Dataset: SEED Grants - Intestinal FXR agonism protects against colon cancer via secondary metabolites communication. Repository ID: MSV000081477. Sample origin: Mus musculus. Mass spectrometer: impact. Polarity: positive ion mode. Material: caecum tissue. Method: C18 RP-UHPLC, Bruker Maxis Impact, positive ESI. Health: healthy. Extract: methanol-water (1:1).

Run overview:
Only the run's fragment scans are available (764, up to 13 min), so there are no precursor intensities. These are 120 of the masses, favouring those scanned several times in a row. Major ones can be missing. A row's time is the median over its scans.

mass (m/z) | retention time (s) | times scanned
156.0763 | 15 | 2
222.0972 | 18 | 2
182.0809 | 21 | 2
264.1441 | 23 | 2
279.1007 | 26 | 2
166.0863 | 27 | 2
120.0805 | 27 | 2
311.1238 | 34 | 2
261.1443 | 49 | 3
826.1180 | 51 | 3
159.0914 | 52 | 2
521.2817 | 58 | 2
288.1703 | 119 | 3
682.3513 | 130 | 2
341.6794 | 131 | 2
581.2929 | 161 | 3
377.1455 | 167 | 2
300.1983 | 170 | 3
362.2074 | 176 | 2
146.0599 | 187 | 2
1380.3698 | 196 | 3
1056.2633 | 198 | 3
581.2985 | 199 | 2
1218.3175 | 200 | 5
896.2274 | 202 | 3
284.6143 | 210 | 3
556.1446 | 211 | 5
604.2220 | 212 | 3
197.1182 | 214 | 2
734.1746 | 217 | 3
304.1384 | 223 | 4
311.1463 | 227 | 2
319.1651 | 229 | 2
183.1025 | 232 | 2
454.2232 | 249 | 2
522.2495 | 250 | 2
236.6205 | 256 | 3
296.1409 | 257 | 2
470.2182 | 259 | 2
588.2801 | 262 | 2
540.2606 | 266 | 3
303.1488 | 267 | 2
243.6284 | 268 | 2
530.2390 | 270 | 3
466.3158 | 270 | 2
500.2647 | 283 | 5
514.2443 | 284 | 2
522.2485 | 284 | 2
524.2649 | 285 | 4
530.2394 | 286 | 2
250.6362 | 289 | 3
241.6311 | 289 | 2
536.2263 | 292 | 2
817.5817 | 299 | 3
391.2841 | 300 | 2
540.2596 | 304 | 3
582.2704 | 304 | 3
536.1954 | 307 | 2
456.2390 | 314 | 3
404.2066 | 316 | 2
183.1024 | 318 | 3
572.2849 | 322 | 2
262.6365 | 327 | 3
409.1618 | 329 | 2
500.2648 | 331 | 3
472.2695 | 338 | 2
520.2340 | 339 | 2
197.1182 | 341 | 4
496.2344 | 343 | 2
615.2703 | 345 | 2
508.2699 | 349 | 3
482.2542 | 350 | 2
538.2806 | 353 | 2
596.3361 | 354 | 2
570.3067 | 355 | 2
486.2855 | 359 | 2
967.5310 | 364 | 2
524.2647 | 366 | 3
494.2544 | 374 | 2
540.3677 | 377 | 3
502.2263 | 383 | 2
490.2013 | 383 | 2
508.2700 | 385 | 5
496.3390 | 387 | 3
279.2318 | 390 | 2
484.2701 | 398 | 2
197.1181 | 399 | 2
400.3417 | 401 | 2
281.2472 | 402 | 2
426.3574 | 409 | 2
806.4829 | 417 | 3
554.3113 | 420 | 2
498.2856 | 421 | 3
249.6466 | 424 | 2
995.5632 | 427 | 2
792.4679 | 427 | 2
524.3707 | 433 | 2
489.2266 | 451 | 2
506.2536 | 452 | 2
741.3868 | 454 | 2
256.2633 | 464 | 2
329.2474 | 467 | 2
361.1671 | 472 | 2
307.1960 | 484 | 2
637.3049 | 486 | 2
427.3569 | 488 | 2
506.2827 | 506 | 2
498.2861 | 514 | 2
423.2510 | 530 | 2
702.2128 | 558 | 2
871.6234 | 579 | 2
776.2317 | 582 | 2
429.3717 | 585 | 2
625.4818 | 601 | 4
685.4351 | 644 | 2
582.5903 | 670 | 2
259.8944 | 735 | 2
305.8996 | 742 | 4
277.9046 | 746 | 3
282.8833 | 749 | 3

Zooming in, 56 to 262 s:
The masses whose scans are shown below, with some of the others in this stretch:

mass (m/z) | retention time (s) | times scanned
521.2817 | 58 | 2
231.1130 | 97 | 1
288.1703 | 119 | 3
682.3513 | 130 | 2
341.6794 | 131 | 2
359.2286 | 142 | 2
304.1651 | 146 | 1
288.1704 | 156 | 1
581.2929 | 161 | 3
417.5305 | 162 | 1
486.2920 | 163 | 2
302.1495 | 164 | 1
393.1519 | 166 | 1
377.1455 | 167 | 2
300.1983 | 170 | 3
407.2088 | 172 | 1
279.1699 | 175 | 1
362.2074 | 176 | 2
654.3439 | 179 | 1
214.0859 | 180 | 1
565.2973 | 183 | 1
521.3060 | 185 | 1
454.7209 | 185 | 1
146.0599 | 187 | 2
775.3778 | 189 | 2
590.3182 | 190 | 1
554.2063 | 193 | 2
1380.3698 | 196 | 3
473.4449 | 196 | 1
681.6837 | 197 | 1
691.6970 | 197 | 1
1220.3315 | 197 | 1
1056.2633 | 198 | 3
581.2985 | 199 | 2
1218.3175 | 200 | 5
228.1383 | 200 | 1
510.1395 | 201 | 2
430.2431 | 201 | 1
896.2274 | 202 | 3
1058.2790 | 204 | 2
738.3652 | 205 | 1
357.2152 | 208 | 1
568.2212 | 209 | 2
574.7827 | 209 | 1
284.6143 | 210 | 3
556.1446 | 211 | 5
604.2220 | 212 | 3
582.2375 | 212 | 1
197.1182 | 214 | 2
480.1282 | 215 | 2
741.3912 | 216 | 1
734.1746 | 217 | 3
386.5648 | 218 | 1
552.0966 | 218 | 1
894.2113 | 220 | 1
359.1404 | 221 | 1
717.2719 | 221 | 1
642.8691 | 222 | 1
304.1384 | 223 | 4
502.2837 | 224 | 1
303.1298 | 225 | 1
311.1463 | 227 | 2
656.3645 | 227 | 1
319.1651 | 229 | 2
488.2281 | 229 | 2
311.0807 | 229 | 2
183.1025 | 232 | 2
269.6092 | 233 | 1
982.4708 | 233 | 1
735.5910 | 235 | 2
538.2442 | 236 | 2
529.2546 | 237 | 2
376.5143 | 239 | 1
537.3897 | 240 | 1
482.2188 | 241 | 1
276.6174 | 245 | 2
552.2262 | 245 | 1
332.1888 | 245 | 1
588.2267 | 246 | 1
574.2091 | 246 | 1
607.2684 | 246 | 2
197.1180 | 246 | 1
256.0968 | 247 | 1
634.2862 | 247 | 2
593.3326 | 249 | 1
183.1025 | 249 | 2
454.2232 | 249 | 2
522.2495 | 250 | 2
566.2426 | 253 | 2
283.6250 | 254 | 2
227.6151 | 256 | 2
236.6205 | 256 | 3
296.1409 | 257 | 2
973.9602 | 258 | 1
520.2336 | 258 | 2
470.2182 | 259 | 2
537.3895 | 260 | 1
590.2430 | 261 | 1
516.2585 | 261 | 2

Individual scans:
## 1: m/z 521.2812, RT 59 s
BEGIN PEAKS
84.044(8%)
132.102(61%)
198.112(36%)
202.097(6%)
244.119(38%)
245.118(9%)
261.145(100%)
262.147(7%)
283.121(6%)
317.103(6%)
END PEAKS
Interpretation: The ion is C22H41N4O10+. Likely class: Carboxylic acids and derivatives.
Annotated peaks:
84.044 C4H6NO+
132.102 C6H14NO2+
198.112 C10H16NO3+
202.097 C11H12N3O+
261.145 C11H21N2O5+

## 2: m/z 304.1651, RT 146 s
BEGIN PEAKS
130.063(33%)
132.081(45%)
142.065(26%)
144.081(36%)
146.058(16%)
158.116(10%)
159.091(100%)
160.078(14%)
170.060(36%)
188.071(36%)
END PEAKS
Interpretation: Ion C16H22N3O3+, likely [M+H]+ of C16H21N3O3; structure open. Likely class: Carboxylic acids and derivatives.
Ranked candidates for C16H21N3O3 [M+H]+:
tryptophylvaline, CC(C)C(NC(=O)C(N)Cc1c[nH]c2ccccc12)C(=O)O 0.60
other 0.40
Annotated peaks:
132.081 C9H10N+ (loss of C7H12N2O3)
142.065 C10H8N+ (loss of C6H14N2O3)
144.081 C10H10N+ (loss of C6H12N2O3)
159.091 C10H11N2+ (loss of C6H11NO3)
170.060 C11H8NO+ (loss of C5H14N2O2)
188.071 C11H10NO2+ (loss of C5H12N2O)

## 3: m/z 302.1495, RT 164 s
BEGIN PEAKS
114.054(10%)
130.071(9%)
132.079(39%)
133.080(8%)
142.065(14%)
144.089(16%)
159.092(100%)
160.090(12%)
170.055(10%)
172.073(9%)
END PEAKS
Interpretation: Ion C16H20N3O3+, likely [M+H]+ of C16H19N3O3; structure open.
Ranked candidates for C16H19N3O3 [M+H]+:
trp-pro, NC(Cc1c[nH]c2ccccc12)C(=O)N1CCCC1C(=O)O 0.37
other 0.63
Annotated peaks:
114.054 C5H8NO2+ (loss of C11H12N2O)
142.065 C10H8N+ (loss of C6H12N2O3)
159.092 C10H11N2+ (loss of C6H9NO3)
170.055 C6H8N3O3+ (loss of C10H12)

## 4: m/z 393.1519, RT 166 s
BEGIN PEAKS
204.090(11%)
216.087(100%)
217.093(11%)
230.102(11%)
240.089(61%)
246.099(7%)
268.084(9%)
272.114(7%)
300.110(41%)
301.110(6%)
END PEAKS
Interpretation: Tentatively COC(=O)NC(C(=O)OC)C(O)Cc1c(C)nc2n(C)c3nc[nH]c3c(=O)n12 (C16H20N6O6, [M+H]+). Likely class: Carboxylic acids and derivatives.
Ranked candidates for C16H20N6O6 [M+H]+:
COC(=O)NC(C(=O)OC)C(O)Cc1c(C)nc2n(C)c3nc[nH]c3c(=O)n12 0.64
COC(=O)NC(CC(O)c1c(C)nc2n(C)c3nc[nH]c3c(=O)n12)C(=O)OC (in silico) 0.03
other 0.33
Annotated peaks:
230.102 C10H16NO5+ (loss of C6H5N5O)
240.089 C14H12N2O2+•
246.099 C11H12N5O2+ (loss of C5H9NO4)
272.114 C13H14N5O2+ (loss of C3H7NO4)

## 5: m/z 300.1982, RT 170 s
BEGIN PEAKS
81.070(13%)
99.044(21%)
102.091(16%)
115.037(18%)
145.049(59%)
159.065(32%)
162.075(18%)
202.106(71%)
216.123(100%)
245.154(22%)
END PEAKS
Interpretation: Low-mass fragments fit 102.091 C5H12NO+, 99.044 C5H7O2+, 81.070 C6H9+.

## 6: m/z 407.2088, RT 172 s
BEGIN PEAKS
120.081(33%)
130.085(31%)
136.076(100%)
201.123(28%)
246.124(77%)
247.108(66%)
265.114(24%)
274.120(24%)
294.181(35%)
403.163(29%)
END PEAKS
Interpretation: Low-mass fragments fit 136.076 C8H10NO+.

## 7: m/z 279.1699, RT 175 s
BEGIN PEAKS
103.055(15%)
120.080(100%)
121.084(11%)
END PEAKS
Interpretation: Neutral formula C15H22N2O3 ([M+H]+); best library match Phenylalanylisoleucine, SMILES CCC(C)C(NC(=O)C(N)Cc1ccccc1)C(=O)O. The isomer H-Phe-Leu-OH (CC(C)CC(NC(=O)C(N)Cc1ccccc1)C(=O)O) fits about as well.
Annotated peaks:
103.055 C8H7+ (loss of C7H16N2O3)
120.080 C8H10N+ (loss of C7H13NO3)

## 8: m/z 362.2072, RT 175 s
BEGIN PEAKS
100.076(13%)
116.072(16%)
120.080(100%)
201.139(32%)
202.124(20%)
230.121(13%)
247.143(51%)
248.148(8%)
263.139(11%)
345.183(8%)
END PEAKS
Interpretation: Tentatively Val-Phe-Pro, CC(C)C(N)C(=O)NC(Cc1ccccc1)C(=O)N1CCCC1C(=O)O or a related isomer (C19H27N3O4, [M+H]+). Likely class: Carboxylic acids and derivatives.
Ranked candidates for C19H27N3O4 [M+H]+:
Val-Phe-Pro, CC(C)C(N)C(=O)NC(Cc1ccccc1)C(=O)N1CCCC1C(=O)O 0.07
Phe-Val-Pro, CC(C)C(NC(=O)C(N)Cc1ccccc1)C(=O)N1CCCC1C(=O)O 0.05
other 0.88
Annotated peaks:
100.076 C5H10NO+
120.080 C8H10N+
201.139 C13H17N2+ (loss of C6H11NO4)
247.143 C14H19N2O2+ (loss of C5H9NO2)
263.139 C14H19N2O3+ (loss of C5H9NO)

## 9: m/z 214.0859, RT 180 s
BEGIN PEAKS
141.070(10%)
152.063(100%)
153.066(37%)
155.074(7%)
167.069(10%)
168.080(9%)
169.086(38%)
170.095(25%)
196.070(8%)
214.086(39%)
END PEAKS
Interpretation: The ion is C13H12NO2+. Another ion of the same compound would help confirm this.

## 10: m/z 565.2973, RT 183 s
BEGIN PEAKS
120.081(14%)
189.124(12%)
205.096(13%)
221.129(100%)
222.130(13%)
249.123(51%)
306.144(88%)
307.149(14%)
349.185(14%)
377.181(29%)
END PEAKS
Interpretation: Ion C26H41N6O8+, likely [M+H]+ of C26H40N6O8; structure open. Likely class: Polypeptides.
Annotated peaks:
120.081 C8H10N+
189.124 C8H17N2O3+
205.096 C9H11N5O+•
221.129 C12H17N2O2+
249.123 C13H17N2O3+
306.144 C15H20N3O4+
349.185 C16H29O8+
377.181 C18H25N4O5+ (loss of C8H16N2O3)

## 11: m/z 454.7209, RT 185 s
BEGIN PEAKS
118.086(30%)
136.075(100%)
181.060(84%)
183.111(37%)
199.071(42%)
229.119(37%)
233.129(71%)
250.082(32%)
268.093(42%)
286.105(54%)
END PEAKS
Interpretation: Low-mass fragments fit 118.086 C5H12NO2+.

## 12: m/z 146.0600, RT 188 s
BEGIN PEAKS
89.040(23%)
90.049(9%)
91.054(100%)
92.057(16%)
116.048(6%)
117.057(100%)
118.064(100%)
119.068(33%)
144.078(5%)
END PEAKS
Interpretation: The ion is C9H8NO+. Likely class: Indoles and derivatives. This scan alone may not settle the call.
Annotated peaks:
91.054 C7H7+ (loss of C2HNO)
117.057 C8H7N+•

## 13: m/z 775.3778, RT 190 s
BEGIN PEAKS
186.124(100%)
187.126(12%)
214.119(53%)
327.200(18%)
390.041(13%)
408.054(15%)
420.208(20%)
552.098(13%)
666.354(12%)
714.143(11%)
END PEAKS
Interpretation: No confident match or formula.

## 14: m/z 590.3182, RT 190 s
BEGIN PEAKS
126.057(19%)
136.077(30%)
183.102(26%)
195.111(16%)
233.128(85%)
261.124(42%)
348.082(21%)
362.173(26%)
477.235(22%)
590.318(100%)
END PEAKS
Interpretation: Ion formula probably C29H44N5O8+.
Ranked candidates for C29H43N5O8 [M+H]+:
CCC(C)C(NC(=O)C(CCO)NC(=O)C(Cc1ccc(O)cc1)NC(=O)C1CCCN1)C(=O)N1CCCC1C(=O)O (in silico) 0.06
CC(C)CC(NC(=O)C(NC(=O)C(Cc1ccc(O)cc1)NC(=O)C1CCCN1)C(C)O)C(=O)N1CCCC1C(=O)O (in silico) 0.05
other 0.89
Annotated peaks:
195.111 C8H13N5O+•
233.128 C13H17N2O2+
261.124 C14H17N2O3+
348.082 C15H14N3O7+
362.173 C20H26O6+•
590.318 C29H44N5O8+ (precursor)

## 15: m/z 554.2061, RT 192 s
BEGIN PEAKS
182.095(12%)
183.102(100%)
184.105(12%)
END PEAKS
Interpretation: Formula only (level 4): C25H25F2N9O4, [M+H]+.

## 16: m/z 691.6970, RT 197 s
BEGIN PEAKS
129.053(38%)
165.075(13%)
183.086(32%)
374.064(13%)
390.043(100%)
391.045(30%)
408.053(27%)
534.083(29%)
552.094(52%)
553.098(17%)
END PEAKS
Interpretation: Not annotated.

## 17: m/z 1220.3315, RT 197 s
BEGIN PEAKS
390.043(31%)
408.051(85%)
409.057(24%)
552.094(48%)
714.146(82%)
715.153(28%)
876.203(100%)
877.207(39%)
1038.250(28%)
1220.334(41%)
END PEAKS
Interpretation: No confident match or formula.

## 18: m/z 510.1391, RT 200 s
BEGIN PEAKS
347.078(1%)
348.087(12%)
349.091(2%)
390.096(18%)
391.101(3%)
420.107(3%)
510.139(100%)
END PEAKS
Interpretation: Ion C26H24NO10+, likely [M+H]+ of C26H23NO10; structure open.
Ranked candidates for C26H23NO10 [M+H]+:
O=C1OC2(c3ccc(O)cc3Oc3cc(O)ccc32)c2ccc(NC3OC(CO)C(O)C(O)C3O)cc21 (in silico) 0.18
other 0.82
Annotated peaks:
348.087 C20H14NO5+ (loss of C6H10O5)
390.096 C22H16NO6+ (loss of C4H8O4)
420.107 C23H18NO7+ (loss of C3H6O3)
510.139 C26H24NO10+ (precursor)

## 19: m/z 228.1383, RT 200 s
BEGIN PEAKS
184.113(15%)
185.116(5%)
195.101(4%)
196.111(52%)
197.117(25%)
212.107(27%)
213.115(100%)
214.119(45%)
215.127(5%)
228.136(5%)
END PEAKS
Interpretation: Ion formula probably C15H18NO+. This spectrum alone may not be enough to confirm it.

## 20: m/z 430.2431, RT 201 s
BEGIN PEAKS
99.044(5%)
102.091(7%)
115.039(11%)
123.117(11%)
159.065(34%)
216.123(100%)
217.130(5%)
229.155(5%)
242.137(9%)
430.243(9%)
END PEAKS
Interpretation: Likely COC(=O)CCC(=O)OCCN1C(C)(C)CC(OC(=O)CCC(=O)OC)CC1(C)C (C21H35NO8, [M+H]+).
Ranked candidates for C21H35NO8 [M+H]+:
COC(=O)CCC(=O)OCCN1C(C)(C)CC(OC(=O)CCC(=O)OC)CC1(C)C 0.77
other 0.23
Annotated peaks:
99.044 C5H7O2+
102.091 C5H12NO+
115.039 C5H7O3+ from *C(=O)CCC(=O)OC
123.117 C9H15+
159.065 C7H11O4+ from *CCOC(=O)CCC(=O)OC
216.123 C10H18NO4+
430.243 C21H36NO8+ (precursor)

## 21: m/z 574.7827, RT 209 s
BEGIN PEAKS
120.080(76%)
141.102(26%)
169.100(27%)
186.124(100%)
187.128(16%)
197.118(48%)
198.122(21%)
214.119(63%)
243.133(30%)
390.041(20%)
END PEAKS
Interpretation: Low-mass fragments fit 141.102 C7H13N2O+, 120.080 C8H10N+.

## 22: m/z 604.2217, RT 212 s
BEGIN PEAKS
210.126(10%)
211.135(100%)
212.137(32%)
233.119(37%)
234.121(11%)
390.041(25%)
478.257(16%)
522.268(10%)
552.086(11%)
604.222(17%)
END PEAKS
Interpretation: No confident match or formula.

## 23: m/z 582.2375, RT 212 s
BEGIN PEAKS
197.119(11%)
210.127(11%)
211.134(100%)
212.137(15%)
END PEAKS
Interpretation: Unassigned.

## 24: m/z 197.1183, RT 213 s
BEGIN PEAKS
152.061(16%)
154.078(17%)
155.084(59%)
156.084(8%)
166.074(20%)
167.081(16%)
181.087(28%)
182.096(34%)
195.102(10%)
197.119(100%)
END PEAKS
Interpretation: Neutral losses: C2H7N to 152.061.

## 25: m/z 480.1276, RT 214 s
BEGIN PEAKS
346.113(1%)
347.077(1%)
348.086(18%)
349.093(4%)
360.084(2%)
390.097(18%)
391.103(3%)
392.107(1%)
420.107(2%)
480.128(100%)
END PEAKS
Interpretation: Ion C25H22NO9+, likely [M+H]+ of C25H21NO9; structure open.
Ranked candidates for C25H21NO9 [M+H]+:
O=C1OC2(c3ccc(O)cc3Oc3cc(O)ccc32)c2ccc(NC3OCC(O)C(O)C3O)cc21 (in silico) 0.10
O=C1OC2(c3ccc(O)cc3Oc3cc(O)ccc32)c2cc(NC3OCC(O)C(O)C3O)ccc21 (in silico) 0.09
other 0.81
Annotated peaks:
348.086 C20H14NO5+ (loss of C5H8O4)
360.084 C18H16O8+•
390.097 C22H16NO6+ (loss of C3H6O3)
420.107 C23H18NO7+ (loss of C2H4O2)
480.128 C25H22NO9+ (precursor)

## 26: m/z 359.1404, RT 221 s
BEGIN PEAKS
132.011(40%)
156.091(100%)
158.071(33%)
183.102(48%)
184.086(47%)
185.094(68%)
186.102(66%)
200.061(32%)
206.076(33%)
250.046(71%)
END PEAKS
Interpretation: Low-mass fragments fit 158.071 C9H8N3+.

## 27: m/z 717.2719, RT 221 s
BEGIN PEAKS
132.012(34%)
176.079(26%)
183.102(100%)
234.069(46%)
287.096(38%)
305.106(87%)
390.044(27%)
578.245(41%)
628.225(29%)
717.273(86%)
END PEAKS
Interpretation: Not annotated.

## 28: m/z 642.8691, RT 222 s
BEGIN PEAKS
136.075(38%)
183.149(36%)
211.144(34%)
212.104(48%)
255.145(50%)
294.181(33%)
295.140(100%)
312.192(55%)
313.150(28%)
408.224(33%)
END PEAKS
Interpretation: Low-mass fragments fit 136.075 C8H10NO+.

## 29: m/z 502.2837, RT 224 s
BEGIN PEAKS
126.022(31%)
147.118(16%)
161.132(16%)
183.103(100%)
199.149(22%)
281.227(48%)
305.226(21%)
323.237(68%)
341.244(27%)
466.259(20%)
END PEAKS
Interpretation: Ion formula probably C25H44NO7S+.

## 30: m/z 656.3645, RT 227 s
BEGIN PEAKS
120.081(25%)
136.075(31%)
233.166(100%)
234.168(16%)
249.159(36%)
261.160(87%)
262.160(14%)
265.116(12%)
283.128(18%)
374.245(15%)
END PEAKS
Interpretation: Ion C34H50N5O8+, likely [M+H]+ of C34H49N5O8; structure open.
Ranked candidates for C34H49N5O8 [M+H]+:
CC(C)CC(NC(=O)C(N)Cc1ccccc1)C(=O)NC(CC(C)C)C(=O)NC(Cc1ccc(O)cc1)C(=O)NC(C(=O)O)C(C)O (in silico) 0.11
other 0.89
Annotated peaks:
120.081 C8H10N+
136.075 C8H10NO+
249.159 C14H21N2O2+
261.160 C15H21N2O2+
265.116 C11H15N5O3+•
283.128 C13H19N2O5+

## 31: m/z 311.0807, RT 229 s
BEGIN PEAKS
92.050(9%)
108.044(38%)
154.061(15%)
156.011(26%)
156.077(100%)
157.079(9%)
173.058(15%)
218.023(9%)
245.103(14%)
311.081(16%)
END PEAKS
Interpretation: Likely Sulfadimethoxine, COc1cc(NS(=O)(=O)c2ccc(N)cc2)nc(OC)n1 (C12H14N4O4S, [M+H]+). Likely class: Benzene and substituted derivatives.
Ranked candidates for C12H14N4O4S [M+H]+:
Sulfadimethoxine, COc1cc(NS(=O)(=O)c2ccc(N)cc2)nc(OC)n1 0.78
sulphamoprine, COc1cc(OC)nc(NS(=O)(=O)c2ccc(N)cc2)n1 0.09
Sulfadoxine, COc1ncnc(NS(=O)(=O)c2ccc(N)cc2)c1OC 0.05
other 0.08
Annotated peaks:
92.050 C6H6N+ from *c1ccc(N)cc1
108.044 C6H6NO+
154.061 C6H8N3O2+ from *Nc1cc(OC)nc(OC)n1
156.011 C6H6NO2S+ from *S(=O)(=O)c1ccc(N)cc1
156.077 C6H10N3O2+ from *Nc1cc(OC)nc(OC)n1
173.058 C9H7N3O+•
218.023 C6H8N3O4S+ from *S(=O)(=O)Nc1cc(OC)nc(OC)n1
245.103 C12H13N4O2+ (loss of H2O2S)
311.081 C12H15N4O4S+ (precursor)

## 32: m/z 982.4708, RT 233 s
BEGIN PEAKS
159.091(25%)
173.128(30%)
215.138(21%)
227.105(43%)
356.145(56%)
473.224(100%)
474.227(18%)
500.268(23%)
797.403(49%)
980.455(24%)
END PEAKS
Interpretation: Low-mass fragments fit 173.128 C8H17N2O2+, 159.091 C10H11N2+.

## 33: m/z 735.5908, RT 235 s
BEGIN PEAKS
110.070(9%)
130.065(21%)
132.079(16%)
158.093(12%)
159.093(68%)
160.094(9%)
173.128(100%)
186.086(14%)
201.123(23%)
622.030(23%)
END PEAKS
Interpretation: Low-mass fragments fit 173.128 C8H17N2O2+, 130.065 C9H8N+.

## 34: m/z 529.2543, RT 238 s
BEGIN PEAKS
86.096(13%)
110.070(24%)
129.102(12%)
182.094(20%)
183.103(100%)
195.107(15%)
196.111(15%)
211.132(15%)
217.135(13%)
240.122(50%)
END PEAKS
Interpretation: Low-mass fragments fit 129.102 C6H13N2O+, 86.096 C5H12N+.

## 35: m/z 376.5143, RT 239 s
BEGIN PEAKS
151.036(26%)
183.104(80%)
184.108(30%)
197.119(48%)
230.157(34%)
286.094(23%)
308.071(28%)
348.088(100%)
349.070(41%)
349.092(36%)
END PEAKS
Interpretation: Not annotated.

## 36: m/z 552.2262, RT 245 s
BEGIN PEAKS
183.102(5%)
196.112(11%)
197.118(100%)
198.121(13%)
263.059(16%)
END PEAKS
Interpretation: Ion formula probably C23H38NO14+. This scan alone may not settle the call.

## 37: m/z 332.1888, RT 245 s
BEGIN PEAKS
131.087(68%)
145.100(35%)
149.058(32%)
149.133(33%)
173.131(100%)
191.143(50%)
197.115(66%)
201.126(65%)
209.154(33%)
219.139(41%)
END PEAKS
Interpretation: Ion formula probably C16H30NO4S+. This scan alone may not settle the call.

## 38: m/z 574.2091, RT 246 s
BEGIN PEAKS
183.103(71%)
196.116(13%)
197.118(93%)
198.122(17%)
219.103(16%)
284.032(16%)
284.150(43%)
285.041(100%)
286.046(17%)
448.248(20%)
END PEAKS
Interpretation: Ion formula probably C23H37NNaO14+. Another ion of the same compound would help confirm this.
Annotated peaks:
284.150 C14H22NO5+

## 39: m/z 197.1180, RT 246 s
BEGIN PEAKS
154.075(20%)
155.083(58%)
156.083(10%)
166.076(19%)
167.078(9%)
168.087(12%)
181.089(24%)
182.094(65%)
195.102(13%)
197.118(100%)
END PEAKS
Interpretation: Neutral losses: CH5N to 166.076.

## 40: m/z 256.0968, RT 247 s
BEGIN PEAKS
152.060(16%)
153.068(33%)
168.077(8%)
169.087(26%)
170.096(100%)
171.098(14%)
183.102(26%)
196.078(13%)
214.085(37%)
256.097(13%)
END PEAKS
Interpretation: The ion is C15H14NO3+. This scan alone may not settle the call.

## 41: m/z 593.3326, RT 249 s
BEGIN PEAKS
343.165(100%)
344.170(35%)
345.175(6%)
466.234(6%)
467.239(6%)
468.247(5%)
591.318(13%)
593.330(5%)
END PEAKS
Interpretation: Ion C33H45N4O6+, likely [M+H]+ of C33H44N4O6; structure open. Likely class: Tetrapyrroles and derivatives.
Ranked candidates for C33H44N4O6 [M+H]+:
CCC1=C(C)C(=O)NC1CC1=NC(=Cc2[nH]c(CC3NC(=O)C(CC)C3C)c(C)c2CCC(=O)O)C(CCC(=O)O)=C1C (in silico) 0.12
CCC=C(C)C(Cc1[nH]c(C=C2N=C(CC3NC(=O)C(C)=C3CC)C(C)=C2CCC(=O)O)c(CCC(=O)O)c1C)NC=O 0.04
other 0.84
Annotated peaks:
343.165 C19H23N2O4+
468.247 C26H34N3O5+ (loss of C7H11NO)
593.330 C33H45N4O6+ (precursor)

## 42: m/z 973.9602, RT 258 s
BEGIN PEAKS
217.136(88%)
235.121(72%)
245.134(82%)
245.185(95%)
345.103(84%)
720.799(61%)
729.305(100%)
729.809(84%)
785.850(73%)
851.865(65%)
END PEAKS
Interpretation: Not annotated.

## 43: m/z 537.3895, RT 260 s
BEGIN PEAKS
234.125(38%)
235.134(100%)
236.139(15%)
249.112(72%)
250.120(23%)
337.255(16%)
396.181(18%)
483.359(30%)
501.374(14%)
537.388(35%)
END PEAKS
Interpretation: Ion C30H53N2O6+, likely [M+H]+ of C30H52N2O6; structure open. Likely class: Steroids and steroid derivatives.
Ranked candidates for C30H52N2O6 [M+H]+:
Lys-CA, CC(CCC(=O)NC(CCCCN)C(=O)O)C1CCC2C3C(O)CC4CC(O)CCC4(C)C3CC(O)C12C 0.11
CC(CCC(=O)NCCCCC(N)C(=O)O)C1CCC2C3C(O)C(O)C4CC(O)CCC4(C)C3CCC12C (in silico) 0.04
CC(CCC(=O)C(N)(CCCCN)C(=O)O)C1CCC2C3C(O)CC4CC(O)CCC4(C)C3CC(O)C12C 0.04
other 0.81
Annotated peaks:
234.125 C14H18O3+•
249.112 C14H17O4+
250.120 C14H18O4+•
483.359 C30H47N2O3+ (loss of 3 H2O)
537.388 C30H53N2O6+ (precursor)

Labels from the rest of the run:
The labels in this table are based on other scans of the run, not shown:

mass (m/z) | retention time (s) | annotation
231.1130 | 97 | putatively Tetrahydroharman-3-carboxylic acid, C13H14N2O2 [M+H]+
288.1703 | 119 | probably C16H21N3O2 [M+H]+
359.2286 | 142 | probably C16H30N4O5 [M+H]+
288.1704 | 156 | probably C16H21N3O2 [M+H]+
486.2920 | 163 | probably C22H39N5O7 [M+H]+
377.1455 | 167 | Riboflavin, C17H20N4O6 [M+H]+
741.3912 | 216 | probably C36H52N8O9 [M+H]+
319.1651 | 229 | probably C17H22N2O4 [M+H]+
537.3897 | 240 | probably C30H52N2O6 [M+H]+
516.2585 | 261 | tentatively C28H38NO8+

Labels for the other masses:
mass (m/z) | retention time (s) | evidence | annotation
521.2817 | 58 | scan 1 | C22H41N4O10+
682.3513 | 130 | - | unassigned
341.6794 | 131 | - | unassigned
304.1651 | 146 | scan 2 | probably C16H21N3O3 [M+H]+
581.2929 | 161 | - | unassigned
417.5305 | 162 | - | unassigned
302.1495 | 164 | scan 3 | probably C16H19N3O3 [M+H]+
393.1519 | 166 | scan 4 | tentatively COC(=O)NC(C(=O)OC)C(O)Cc1c(C)nc2n(C)c3nc[nH]c3c(=O)n12, C16H20N6O6 [M+H]+
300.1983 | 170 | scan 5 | unassigned
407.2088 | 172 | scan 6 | unassigned
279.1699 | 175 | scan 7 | putatively Phenylalanylisoleucine or an isomer, C15H22N2O3 [M+H]+
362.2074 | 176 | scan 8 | tentatively Val-Phe-Pro or an isomer, C19H27N3O4 [M+H]+
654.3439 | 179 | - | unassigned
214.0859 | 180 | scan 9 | probably C13H12NO2+
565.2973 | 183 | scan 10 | probably C26H40N6O8 [M+H]+
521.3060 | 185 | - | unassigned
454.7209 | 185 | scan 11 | unassigned
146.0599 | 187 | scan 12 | probably C9H8NO+
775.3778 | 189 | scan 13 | unassigned
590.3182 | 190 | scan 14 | tentatively C29H44N5O8+
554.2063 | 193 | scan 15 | probably C25H25F2N9O4 [M+H]+
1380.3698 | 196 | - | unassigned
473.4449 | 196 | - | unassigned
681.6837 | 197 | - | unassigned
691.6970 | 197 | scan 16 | unassigned
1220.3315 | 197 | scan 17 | unassigned
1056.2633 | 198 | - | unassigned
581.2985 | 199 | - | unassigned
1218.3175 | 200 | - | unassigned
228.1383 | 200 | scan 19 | tentatively C15H18NO+
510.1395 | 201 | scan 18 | probably C26H23NO10 [M+H]+
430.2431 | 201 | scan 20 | likely COC(=O)CCC(=O)OCCN1C(C)(C)CC(OC(=O)CCC(=O)OC)CC1(C)C, C21H35NO8 [M+H]+, usually a lab contaminant
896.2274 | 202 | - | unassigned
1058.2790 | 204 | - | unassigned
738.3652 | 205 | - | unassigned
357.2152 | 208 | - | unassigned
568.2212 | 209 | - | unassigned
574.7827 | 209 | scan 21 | unassigned
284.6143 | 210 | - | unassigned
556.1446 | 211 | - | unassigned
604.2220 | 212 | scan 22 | unassigned
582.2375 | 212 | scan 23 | unassigned
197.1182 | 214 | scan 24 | unassigned
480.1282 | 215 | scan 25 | probably C25H21NO9 [M+H]+
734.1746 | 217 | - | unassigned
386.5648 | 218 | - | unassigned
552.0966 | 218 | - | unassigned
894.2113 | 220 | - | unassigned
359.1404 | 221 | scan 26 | unassigned
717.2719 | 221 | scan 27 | unassigned
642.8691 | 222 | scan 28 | unassigned
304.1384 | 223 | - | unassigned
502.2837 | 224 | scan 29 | tentatively C25H44NO7S+
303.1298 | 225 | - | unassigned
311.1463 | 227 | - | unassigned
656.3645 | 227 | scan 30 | probably C34H49N5O8 [M+H]+
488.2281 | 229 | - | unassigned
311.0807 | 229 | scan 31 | likely Sulfadimethoxine, C12H14N4O4S [M+H]+, often an added standard
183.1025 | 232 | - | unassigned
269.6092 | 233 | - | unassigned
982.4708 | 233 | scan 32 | unassigned
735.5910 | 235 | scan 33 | unassigned
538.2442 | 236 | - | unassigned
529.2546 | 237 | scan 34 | unassigned
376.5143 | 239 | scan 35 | unassigned
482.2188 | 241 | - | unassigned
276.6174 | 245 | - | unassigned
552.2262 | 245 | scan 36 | tentatively C23H38NO14+
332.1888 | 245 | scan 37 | tentatively C16H30NO4S+
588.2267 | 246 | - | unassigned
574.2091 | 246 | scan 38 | tentatively C23H37NNaO14+
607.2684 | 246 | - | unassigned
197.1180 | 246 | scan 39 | unassigned
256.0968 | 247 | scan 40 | probably C15H14NO3+
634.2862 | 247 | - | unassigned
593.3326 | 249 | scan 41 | probably C33H44N4O6 [M+H]+
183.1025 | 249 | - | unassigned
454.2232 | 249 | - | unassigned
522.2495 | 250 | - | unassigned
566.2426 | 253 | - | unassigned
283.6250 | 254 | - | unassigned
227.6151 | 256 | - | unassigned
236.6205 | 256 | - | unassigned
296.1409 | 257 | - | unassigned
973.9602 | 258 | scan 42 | unassigned
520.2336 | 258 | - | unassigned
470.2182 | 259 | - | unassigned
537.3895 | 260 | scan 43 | probably C30H52N2O6 [M+H]+
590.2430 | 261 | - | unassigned